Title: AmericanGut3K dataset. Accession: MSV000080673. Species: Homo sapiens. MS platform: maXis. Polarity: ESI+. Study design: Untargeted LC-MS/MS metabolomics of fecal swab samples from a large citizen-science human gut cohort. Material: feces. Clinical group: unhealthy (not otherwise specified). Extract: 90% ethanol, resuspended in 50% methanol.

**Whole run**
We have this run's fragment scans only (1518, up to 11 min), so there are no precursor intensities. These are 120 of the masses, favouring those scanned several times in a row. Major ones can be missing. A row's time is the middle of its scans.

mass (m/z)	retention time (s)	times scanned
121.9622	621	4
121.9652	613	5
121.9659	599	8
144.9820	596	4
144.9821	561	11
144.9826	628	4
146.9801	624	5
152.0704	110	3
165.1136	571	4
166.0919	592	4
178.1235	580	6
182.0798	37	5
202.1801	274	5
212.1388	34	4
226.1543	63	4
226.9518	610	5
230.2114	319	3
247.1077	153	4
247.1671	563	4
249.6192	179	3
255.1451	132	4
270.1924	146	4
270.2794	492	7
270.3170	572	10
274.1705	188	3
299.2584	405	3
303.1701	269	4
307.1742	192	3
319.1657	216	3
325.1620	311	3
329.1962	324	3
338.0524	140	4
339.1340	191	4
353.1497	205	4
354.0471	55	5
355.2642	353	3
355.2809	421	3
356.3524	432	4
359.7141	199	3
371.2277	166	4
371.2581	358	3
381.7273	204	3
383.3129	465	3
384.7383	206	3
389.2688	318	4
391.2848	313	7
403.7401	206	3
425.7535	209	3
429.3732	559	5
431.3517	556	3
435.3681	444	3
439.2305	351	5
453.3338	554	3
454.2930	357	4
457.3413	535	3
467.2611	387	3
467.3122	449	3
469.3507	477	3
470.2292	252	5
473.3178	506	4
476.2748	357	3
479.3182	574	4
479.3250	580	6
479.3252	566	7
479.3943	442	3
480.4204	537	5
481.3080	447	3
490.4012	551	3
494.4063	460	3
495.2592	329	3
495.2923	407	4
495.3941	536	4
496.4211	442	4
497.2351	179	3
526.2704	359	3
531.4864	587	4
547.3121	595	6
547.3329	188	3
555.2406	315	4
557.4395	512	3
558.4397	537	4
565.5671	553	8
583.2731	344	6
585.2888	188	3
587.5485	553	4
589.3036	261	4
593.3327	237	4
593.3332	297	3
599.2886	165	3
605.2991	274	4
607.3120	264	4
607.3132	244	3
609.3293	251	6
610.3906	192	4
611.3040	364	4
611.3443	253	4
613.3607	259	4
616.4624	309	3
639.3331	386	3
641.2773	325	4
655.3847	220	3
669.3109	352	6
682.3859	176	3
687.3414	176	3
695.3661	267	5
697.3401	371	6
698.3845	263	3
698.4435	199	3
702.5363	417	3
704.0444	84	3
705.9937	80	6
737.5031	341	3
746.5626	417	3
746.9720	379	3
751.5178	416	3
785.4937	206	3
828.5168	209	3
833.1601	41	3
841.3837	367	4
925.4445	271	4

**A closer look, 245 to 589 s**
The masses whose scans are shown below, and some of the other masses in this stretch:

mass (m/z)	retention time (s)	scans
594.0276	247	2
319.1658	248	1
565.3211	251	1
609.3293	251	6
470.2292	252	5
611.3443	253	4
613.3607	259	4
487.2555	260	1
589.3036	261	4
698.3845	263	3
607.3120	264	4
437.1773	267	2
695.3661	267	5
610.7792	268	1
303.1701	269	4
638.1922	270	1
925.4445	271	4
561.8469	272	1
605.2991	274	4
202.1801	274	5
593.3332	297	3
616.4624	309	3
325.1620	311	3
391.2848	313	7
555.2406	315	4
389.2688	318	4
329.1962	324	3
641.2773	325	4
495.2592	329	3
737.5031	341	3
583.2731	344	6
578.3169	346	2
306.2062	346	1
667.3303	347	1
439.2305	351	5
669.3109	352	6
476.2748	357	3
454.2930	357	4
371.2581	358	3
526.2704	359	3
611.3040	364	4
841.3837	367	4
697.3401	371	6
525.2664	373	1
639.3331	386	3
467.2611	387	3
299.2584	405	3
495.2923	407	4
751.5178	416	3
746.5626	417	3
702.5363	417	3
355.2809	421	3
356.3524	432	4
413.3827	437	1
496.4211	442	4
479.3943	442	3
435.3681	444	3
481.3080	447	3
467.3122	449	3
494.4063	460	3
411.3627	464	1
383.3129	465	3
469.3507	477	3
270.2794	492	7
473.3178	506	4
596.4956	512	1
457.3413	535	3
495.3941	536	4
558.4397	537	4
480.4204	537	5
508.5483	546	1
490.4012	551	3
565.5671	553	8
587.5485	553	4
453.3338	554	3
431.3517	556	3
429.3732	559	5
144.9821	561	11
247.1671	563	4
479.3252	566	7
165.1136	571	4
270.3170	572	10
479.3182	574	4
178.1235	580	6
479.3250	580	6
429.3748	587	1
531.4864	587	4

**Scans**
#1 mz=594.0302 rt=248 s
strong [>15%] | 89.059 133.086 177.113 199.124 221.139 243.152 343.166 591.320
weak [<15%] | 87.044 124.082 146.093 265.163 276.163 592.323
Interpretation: Low-mass fragments fit 133.086 C6H13O3+, 89.059 C4H9O2+, 87.044 C4H7O2+. Often a marker: 133.086 (polyethylene glycol unit), 89.059 (polyethylene glycol unit); isomers are possible. No confident formula. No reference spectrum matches.

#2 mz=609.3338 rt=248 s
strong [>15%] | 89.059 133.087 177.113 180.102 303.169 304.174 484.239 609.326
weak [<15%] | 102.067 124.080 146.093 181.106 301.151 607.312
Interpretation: Low-mass fragments fit 89.059 C4H9O2+. Often a marker: 89.059 (polyethylene glycol unit); isomers are possible. No confident formula. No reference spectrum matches.

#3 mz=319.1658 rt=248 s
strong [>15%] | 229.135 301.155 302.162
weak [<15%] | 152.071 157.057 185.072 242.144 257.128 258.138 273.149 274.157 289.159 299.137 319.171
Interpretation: Tentative composition C17H23N2O4+.
Peak formulas, by exact mass:
- 152.071 C8H10NO2+
- 257.128 C15H17N2O2+ loss of C2H6O2
- 301.155 C17H21N2O3+ loss of H2O
- 302.162 C17H22N2O3+•

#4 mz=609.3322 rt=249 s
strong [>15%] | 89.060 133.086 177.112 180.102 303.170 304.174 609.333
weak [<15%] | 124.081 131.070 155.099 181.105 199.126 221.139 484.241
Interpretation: Likely formula C33H44N4O7 ([M+H]+, ion C33H45N4O7+). Class: Tetrapyrroles and derivatives.
Peak formulas, by exact mass:
- 131.070 C6H11O3+
- 180.102 C10H14NO2+
- 303.170 C17H23N2O3+
- 484.241 C26H34N3O6+
- 609.333 C33H45N4O7+ (precursor)

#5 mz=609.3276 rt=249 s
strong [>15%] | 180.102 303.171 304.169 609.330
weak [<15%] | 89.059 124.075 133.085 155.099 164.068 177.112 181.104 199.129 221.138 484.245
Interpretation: Likely formula C33H44N4O7 ([M+H]+, ion C33H45N4O7+). Class: Tetrapyrroles and derivatives.
Peak formulas, by exact mass:
- 124.075 C7H10NO+
- 180.102 C10H14NO2+
- 303.171 C17H23N2O3+
- 304.169 C21H22NO+
- 609.330 C33H45N4O7+ (precursor)

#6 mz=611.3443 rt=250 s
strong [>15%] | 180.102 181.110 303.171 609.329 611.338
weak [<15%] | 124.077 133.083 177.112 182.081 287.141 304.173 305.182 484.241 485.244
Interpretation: Likely formula C33H46N4O7 ([M+H]+, ion C33H47N4O7+). A better scan would help confirm this.
Peak formulas, by exact mass:
- 180.102 C10H14NO2+
- 181.110 C10H15NO2+•
- 182.081 C9H12NO3+
- 303.171 C17H23N2O3+
- 305.182 C12H25N4O5+
- 484.241 C26H34N3O6+
- 485.244 C30H33N2O4+
- 611.338 C33H47N4O7+ (precursor)

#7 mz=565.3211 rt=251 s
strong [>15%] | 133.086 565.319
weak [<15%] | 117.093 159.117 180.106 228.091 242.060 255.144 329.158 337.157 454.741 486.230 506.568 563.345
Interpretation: Low-mass fragments fit 159.117 C12H15+, 133.086 C6H13O3+. Often a marker: 133.086 (polyethylene glycol unit); isomers are possible. No confident formula. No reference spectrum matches.

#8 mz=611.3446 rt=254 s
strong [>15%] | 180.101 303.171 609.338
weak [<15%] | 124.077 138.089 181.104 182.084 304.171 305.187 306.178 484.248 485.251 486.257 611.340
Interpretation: Likely formula C33H46N4O7 ([M+H]+, ion C33H47N4O7+). Class: Tetrapyrroles and derivatives.
Peak formulas, by exact mass:
- 180.101 C10H14NO2+
- 303.171 C17H23N2O3+
- 305.187 C17H25N2O3+
- 484.248 C31H34NO4+
- 485.251 C28H37O7+
- 611.340 C33H47N4O7+ (precursor)

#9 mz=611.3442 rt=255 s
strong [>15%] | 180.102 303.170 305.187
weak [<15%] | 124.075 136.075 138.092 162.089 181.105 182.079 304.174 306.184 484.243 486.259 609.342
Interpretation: Likely formula C33H46N4O7 ([M+H]+, ion C33H47N4O7+). Class: Tetrapyrroles and derivatives.
Peak formulas, by exact mass:
- 180.102 C10H14NO2+
- 303.170 C17H23N2O3+
- 305.187 C17H25N2O3+
- 306.184 C21H24NO+

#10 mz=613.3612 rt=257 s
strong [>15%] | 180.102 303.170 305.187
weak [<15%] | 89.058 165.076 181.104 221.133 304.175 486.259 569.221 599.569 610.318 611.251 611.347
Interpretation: Tentative composition C33H49N4O7+.
Peak formulas, by exact mass:
- 180.102 C10H14NO2+
- 221.133 C17H17+
- 303.170 C17H23N2O3+
- 486.259 C26H36N3O6+

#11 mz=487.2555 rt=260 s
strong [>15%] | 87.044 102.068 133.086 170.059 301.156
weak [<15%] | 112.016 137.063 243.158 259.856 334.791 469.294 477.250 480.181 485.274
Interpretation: Low-mass fragments fit 133.086 C6H13O3+, 87.044 C4H7O2+. Often a marker: 133.086 (polyethylene glycol unit); isomers are possible. No confident formula. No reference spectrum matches.

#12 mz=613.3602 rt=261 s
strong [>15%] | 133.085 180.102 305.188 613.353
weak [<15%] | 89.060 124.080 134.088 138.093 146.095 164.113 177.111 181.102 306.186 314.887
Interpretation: Tentative composition C33H49N4O7+. A better scan would help confirm this.
Peak formulas, by exact mass:
- 146.095 C10H12N+
- 180.102 C10H14NO2+
- 305.188 C22H25O+
- 306.186 C21H24NO+
- 613.353 C33H49N4O7+ (precursor)

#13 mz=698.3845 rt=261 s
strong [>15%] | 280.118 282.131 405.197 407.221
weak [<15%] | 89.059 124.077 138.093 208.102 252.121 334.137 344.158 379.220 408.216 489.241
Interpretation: Low-mass fragments fit 89.059 C4H9O2+. No confident formula. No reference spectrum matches.

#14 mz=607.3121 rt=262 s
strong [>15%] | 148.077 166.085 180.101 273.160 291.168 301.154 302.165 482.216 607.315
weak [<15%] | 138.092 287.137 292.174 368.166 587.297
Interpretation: Tentative composition C33H43N4O7+. Class: Tetrapyrroles and derivatives.
Structure candidates for C33H42N4O7 [M+H]+, most likely first:
- CCC1=C(C)C(Cc2[nH]c(CC34NC(C=C5NC(=O)C(C)C5CC)=C(C)C3(CCC(=O)O)O4)c(CCC(=O)O)c2C)=NC1=O, p=0.16
- CCC1=C(C)C(Cc2[nH]c(CC3=C(CCC(=O)O)C(=CO)C(C=C4NC(=O)C(C)C4CC)N3)c(CCC(=O)O)c2C)=NC1=O, p=0.10
- C=CC1=C(C)C(Cc2[nH]c(Cc3[nH]c(C=C4NC(=O)C(C)C4CC)c(C)c3CC(O)C(=O)O)c(CCC(=O)O)c2C)NC1=O, p=0.07
- other, p=0.67
Peak formulas, by exact mass:
- 166.085 C9H12NO2+
- 180.101 C10H14NO2+
- 273.160 C16H21N2O2+
- 287.137 C16H19N2O3+
- 291.168 C16H23N2O3+
- 301.154 C17H21N2O3+
- 302.165 C20H20N3+
- 368.166 C25H22NO2+
- 482.216 C27H32NO7+
- 607.315 C33H43N4O7+ (precursor)

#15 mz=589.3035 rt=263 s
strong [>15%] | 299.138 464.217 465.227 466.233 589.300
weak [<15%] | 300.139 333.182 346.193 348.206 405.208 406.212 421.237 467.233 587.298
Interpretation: Likely formula C33H40N4O6 ([M+H]+, ion C33H41N4O6+). Class: Tetrapyrroles and derivatives.
Structure candidates for C33H40N4O6 [M+H]+, most likely first:
- CC=C1C(=CC2=NC(=Cc3[nH]c(CC4NC(=O)C(CC)=C4C)c(C)c3CCC(=O)O)C(CCC(=O)O)=C2C)NC(=O)C1C (in silico), p=0.13
- other, p=0.87
Peak formulas, by exact mass:
- 299.138 C17H19N2O3+
- 348.206 C22H26N3O+
- 405.208 C29H27NO+•
- 406.212 C24H28N3O3+
- 464.217 C26H30N3O5+
- 465.227 C28H33O6+
- 466.233 C26H32N3O5+

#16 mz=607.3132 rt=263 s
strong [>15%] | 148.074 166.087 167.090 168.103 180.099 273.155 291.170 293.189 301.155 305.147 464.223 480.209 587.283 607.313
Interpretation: Tentative composition C33H43N4O7+. A better scan would help confirm this.
Peak formulas, by exact mass:
- 148.074 C7H8N4+•
- 273.155 C11H21N4O4+
- 291.170 C16H23N2O3+
- 293.189 C21H25O+
- 301.155 C17H21N2O3+
- 464.223 C31H30NO3+
- 480.209 C26H30N3O6+
- 607.313 C33H43N4O7+ (precursor)

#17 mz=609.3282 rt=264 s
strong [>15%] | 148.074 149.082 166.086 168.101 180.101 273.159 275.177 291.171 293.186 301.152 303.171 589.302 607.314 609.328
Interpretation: Likely formula C33H44N4O7 ([M+H]+, ion C33H45N4O7+). Class: Tetrapyrroles and derivatives. A better scan would help confirm this.
Peak formulas, by exact mass:
- 148.074 C7H8N4+•
- 149.082 C7H9N4+
- 166.086 C9H12NO2+
- 168.101 C9H14NO2+
- 180.101 C10H14NO2+
- 273.159 C16H21N2O2+
- 275.177 C21H23+
- 291.171 C16H23N2O3+
- 293.186 C16H25N2O3+
- 303.171 C17H23N2O3+
- 609.328 C33H45N4O7+ (precursor)

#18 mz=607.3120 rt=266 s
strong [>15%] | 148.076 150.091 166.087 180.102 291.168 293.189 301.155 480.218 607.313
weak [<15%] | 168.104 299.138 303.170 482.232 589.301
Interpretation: Likely formula C33H42N4O7 ([M+H]+, ion C33H43N4O7+).
Peak formulas, by exact mass:
- 148.076 C9H10NO+
- 150.091 C9H12NO+
- 166.087 C9H12NO2+
- 180.102 C10H14NO2+
- 291.168 C16H23N2O3+
- 293.189 C21H25O+
- 299.138 C17H19N2O3+
- 301.155 C17H21N2O3+
- 303.170 C17H23N2O3+
- 480.218 C31H30NO4+
- 482.232 C31H32NO4+
- 589.301 C33H41N4O6+ loss of H2O
- 607.313 C33H43N4O7+ (precursor)

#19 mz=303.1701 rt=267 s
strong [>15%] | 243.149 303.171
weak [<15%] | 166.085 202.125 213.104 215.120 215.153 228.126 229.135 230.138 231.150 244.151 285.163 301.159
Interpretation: Likely formula C17H22N2O3 ([M+H]+, ion C17H23N2O3+). A better scan would help confirm this.
Peak formulas, by exact mass:
- 166.085 C9H12NO2+
- 215.153 C14H19N2+ loss of C3H4O3
- 228.126 C14H16N2O+•
- 243.149 C15H19N2O+ loss of C2H4O2
- 303.171 C17H23N2O3+ (precursor)

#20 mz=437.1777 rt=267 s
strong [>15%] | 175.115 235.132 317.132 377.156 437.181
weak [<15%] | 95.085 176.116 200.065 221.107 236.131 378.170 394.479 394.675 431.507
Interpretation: Mass differences fit C2H4O2 to 377.156. Low-mass fragments fit 95.085 C7H11+. No confident formula. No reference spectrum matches.

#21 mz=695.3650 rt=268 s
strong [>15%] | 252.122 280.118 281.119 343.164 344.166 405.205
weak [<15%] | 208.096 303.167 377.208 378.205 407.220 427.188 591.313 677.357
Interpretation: Tentative formulas, best first: C37H51N4O9+, score 0.11. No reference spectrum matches.

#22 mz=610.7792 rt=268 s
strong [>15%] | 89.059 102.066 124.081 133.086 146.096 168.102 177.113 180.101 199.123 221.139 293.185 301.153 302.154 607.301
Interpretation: Low-mass fragments fit 168.102 C9H14NO2+, 146.096 C10H12N+, 133.086 C6H13O3+, 102.066 C3H8N3O+, 89.059 C4H9O2+. Often a marker: 133.086 (polyethylene glycol unit), 89.059 (polyethylene glycol unit); isomers are possible. No confident formula. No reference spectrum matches.

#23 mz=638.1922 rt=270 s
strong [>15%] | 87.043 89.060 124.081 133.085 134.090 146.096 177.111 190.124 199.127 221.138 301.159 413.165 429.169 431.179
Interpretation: Low-mass fragments fit 146.096 C10H12N+, 89.060 C4H9O2+, 87.043 C4H7O2+. Often a marker: 89.060 (polyethylene glycol unit); isomers are possible. No confident formula. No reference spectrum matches.

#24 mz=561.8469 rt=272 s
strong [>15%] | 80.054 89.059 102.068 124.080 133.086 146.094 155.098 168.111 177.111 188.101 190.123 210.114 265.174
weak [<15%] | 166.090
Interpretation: Low-mass fragments fit 133.086 C6H13O3+, 89.059 C4H9O2+. Often a marker: 133.086 (polyethylene glycol unit), 89.059 (polyethylene glycol unit); isomers are possible. No confident formula. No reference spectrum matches.

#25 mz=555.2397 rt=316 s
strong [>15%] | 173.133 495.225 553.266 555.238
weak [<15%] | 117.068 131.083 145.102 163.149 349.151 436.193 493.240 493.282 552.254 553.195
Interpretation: Tentative composition C25H40NaO12+. A better scan would help confirm this.

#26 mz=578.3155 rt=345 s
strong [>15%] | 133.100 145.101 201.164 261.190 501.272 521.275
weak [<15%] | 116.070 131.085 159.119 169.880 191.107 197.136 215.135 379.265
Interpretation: Tentative composition C27H48NO12+.
Structure candidates for C27H44O12 [M+NH4]+, most likely first:
- CC1=CC2C(=C(COC3OC(CO)C(O)C(O)C3O)CCC2C(C)COC2OC(CO)C(O)C(O)C2O)CC1, p=0.08
- CC(C)C1CCC(COC2OC(CO)C(O)C(O)C2O)=C2CCC(COC3OC(CO)C(O)C(O)C3O)=CC21, p=0.06
- other, p=0.86
Peak formulas, by exact mass:
- 131.085 C10H11+
- 133.100 C10H13+
- 145.101 C11H13+
- 191.107 C12H15O2+
- 201.164 C15H21+
- 379.265 C26H35O2+

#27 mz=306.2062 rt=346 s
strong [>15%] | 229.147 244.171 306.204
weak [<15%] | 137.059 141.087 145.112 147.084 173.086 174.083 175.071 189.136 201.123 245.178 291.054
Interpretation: Likely formula C18H27NO3 ([M+H]+, ion C18H28NO3+).
Structure candidates for C18H27NO3 [M+H]+, most likely first:
- Droxypropine, CCC(=O)C1(c2ccccc2)CCN(CCOCCO)CC1, p=0.29
- COCOC1CC2CC=CC(=O)C23CC2CN(C)CCC2C13, p=0.03
- other, p=0.68
Peak formulas, by exact mass:
- 137.059 C8H9O2+
- 229.147 C15H19NO+•
- 244.171 C16H22NO+ loss of C2H6O2
- 306.204 C18H28NO3+ (precursor)

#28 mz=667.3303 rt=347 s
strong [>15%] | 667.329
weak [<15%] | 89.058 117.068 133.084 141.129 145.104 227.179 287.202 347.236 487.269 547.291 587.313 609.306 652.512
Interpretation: Tentative composition C32H52NaO13+. A better scan would help confirm this.

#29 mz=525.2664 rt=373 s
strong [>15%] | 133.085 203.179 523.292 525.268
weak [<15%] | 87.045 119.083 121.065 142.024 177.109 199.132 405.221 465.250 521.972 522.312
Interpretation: Low-mass fragments fit 121.065 C8H9O+, 87.045 C4H7O2+. No confident formula. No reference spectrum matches.

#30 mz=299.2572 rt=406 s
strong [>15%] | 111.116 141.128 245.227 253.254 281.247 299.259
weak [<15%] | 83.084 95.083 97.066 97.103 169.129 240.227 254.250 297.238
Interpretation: Tentative composition C18H35O3+. A better scan would help confirm this.

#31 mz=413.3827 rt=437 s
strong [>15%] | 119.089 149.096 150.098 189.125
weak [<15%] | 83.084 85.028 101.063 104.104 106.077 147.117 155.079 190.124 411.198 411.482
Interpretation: Low-mass fragments fit 149.096 C10H13O+, 147.117 C11H15+, 85.028 C4H5O2+. No confident formula. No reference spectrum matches.

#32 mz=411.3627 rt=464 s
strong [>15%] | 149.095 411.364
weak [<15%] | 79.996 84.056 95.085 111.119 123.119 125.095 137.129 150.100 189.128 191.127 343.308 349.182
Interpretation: Tentative composition C29H47O+. This ion alone may not settle the call.
Peak formulas, by exact mass:
- 95.085 C7H11+
- 125.095 C8H13O+
- 149.095 C10H13O+
- 411.364 C29H47O+ (precursor)

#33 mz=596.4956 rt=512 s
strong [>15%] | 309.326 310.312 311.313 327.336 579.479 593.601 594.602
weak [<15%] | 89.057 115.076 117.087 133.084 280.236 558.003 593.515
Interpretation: No confident formula. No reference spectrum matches.

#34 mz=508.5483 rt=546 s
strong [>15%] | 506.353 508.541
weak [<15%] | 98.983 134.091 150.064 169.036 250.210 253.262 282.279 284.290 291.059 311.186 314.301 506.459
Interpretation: Tentative composition C34H70NO+. A better scan would help confirm this.

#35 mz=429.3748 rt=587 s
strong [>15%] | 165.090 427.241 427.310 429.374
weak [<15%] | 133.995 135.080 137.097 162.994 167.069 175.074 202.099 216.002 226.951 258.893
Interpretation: The ion is C29H49O2+. A better scan would help confirm this.

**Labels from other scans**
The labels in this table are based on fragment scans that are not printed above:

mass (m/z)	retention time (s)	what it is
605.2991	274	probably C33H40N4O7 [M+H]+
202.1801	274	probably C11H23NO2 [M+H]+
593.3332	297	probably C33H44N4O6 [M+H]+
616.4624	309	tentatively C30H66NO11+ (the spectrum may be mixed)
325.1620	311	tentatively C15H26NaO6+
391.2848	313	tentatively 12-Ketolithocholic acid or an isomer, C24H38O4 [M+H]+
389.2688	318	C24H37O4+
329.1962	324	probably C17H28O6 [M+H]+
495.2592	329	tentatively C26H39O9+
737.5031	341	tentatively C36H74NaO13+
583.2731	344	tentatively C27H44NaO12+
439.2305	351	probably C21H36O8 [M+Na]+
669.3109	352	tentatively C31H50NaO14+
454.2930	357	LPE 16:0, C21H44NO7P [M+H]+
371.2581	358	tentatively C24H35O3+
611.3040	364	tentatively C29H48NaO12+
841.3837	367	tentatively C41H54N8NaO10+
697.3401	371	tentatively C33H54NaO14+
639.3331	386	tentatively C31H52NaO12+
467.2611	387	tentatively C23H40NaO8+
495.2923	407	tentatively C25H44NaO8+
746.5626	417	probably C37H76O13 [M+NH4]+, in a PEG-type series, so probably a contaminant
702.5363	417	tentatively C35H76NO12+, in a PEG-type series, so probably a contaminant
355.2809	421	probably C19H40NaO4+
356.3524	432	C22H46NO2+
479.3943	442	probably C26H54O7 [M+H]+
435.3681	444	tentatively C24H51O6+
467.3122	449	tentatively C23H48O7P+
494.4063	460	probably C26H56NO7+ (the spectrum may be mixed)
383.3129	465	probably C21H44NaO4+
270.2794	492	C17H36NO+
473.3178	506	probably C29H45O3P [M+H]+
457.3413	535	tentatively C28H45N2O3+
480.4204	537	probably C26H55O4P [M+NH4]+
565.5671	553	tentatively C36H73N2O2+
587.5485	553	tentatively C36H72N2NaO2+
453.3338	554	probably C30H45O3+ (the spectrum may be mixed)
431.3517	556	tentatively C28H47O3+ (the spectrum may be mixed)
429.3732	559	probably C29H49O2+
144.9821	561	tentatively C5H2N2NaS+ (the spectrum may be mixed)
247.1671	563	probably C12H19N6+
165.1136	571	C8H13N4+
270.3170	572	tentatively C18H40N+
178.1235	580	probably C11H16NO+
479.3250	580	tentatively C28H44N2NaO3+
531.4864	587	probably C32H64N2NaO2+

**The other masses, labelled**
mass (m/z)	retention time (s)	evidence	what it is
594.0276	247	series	probably a PEG-type polymer or detergent, in a series 44.026 Da apart in neutral mass
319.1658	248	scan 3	tentatively C17H23N2O4+
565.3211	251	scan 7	unassigned
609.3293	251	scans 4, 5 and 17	probably C33H44N4O7 [M+H]+
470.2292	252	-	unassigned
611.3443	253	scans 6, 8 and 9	probably C33H46N4O7 [M+H]+
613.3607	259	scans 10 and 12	tentatively C33H49N4O7+
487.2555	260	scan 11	unassigned
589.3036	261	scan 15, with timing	probably [M+H-H2O]+ of the molecule that gives 607.3120 (C33H42N4O7)
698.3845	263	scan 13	unassigned
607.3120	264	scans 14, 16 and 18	probably C33H42N4O7 [M+H]+
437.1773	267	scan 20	unassigned
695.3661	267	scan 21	unassigned
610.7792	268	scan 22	unassigned
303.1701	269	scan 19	probably C17H22N2O3 [M+H]+
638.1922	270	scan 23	unassigned
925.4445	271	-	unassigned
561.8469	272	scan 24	unassigned
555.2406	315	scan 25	tentatively C25H40NaO12+
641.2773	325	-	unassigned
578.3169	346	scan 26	tentatively C27H48NO12+
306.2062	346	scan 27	probably C18H27NO3 [M+H]+
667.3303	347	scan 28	tentatively C32H52NaO13+
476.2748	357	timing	probably [M+Na]+ of the molecule that gives 454.2930 (LPE 16:0)
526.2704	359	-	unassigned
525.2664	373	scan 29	unassigned
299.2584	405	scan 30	tentatively C18H35O3+
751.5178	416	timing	probably [M+Na]+ of the molecule that gives 746.5626 (C37H76O13), in a PEG-type series, so probably a contaminant
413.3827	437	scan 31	unassigned
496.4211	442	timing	probably [M+NH4]+ of the molecule that gives 479.3943 (C26H54O7)
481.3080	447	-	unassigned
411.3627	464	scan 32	tentatively C29H47O+
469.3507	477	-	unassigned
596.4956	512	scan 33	unassigned
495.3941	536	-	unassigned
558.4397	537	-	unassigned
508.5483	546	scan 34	tentatively C34H70NO+
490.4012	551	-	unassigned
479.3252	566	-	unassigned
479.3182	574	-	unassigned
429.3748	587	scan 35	probably C29H49O2+

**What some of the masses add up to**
- At 264 s, 2 masses probably come from one molecule, C33H42N4O7: 607.3120 [M+H]+ and 589.3036 [M+H-H2O]+.
- At 357 s, 2 masses probably come from one molecule, LPE 16:0 (C21H44NO7P): 454.2930 [M+H]+ and 476.2748 [M+Na]+.
- At 417 s, 2 masses probably come from one molecule, C37H76O13, in a PEG-type series, so probably a contaminant: 746.5626 [M+NH4]+ and 751.5178 [M+Na]+.
- At 442 s, 2 masses probably come from one molecule, C26H54O7: 479.3943 [M+H]+ and 496.4211 [M+NH4]+.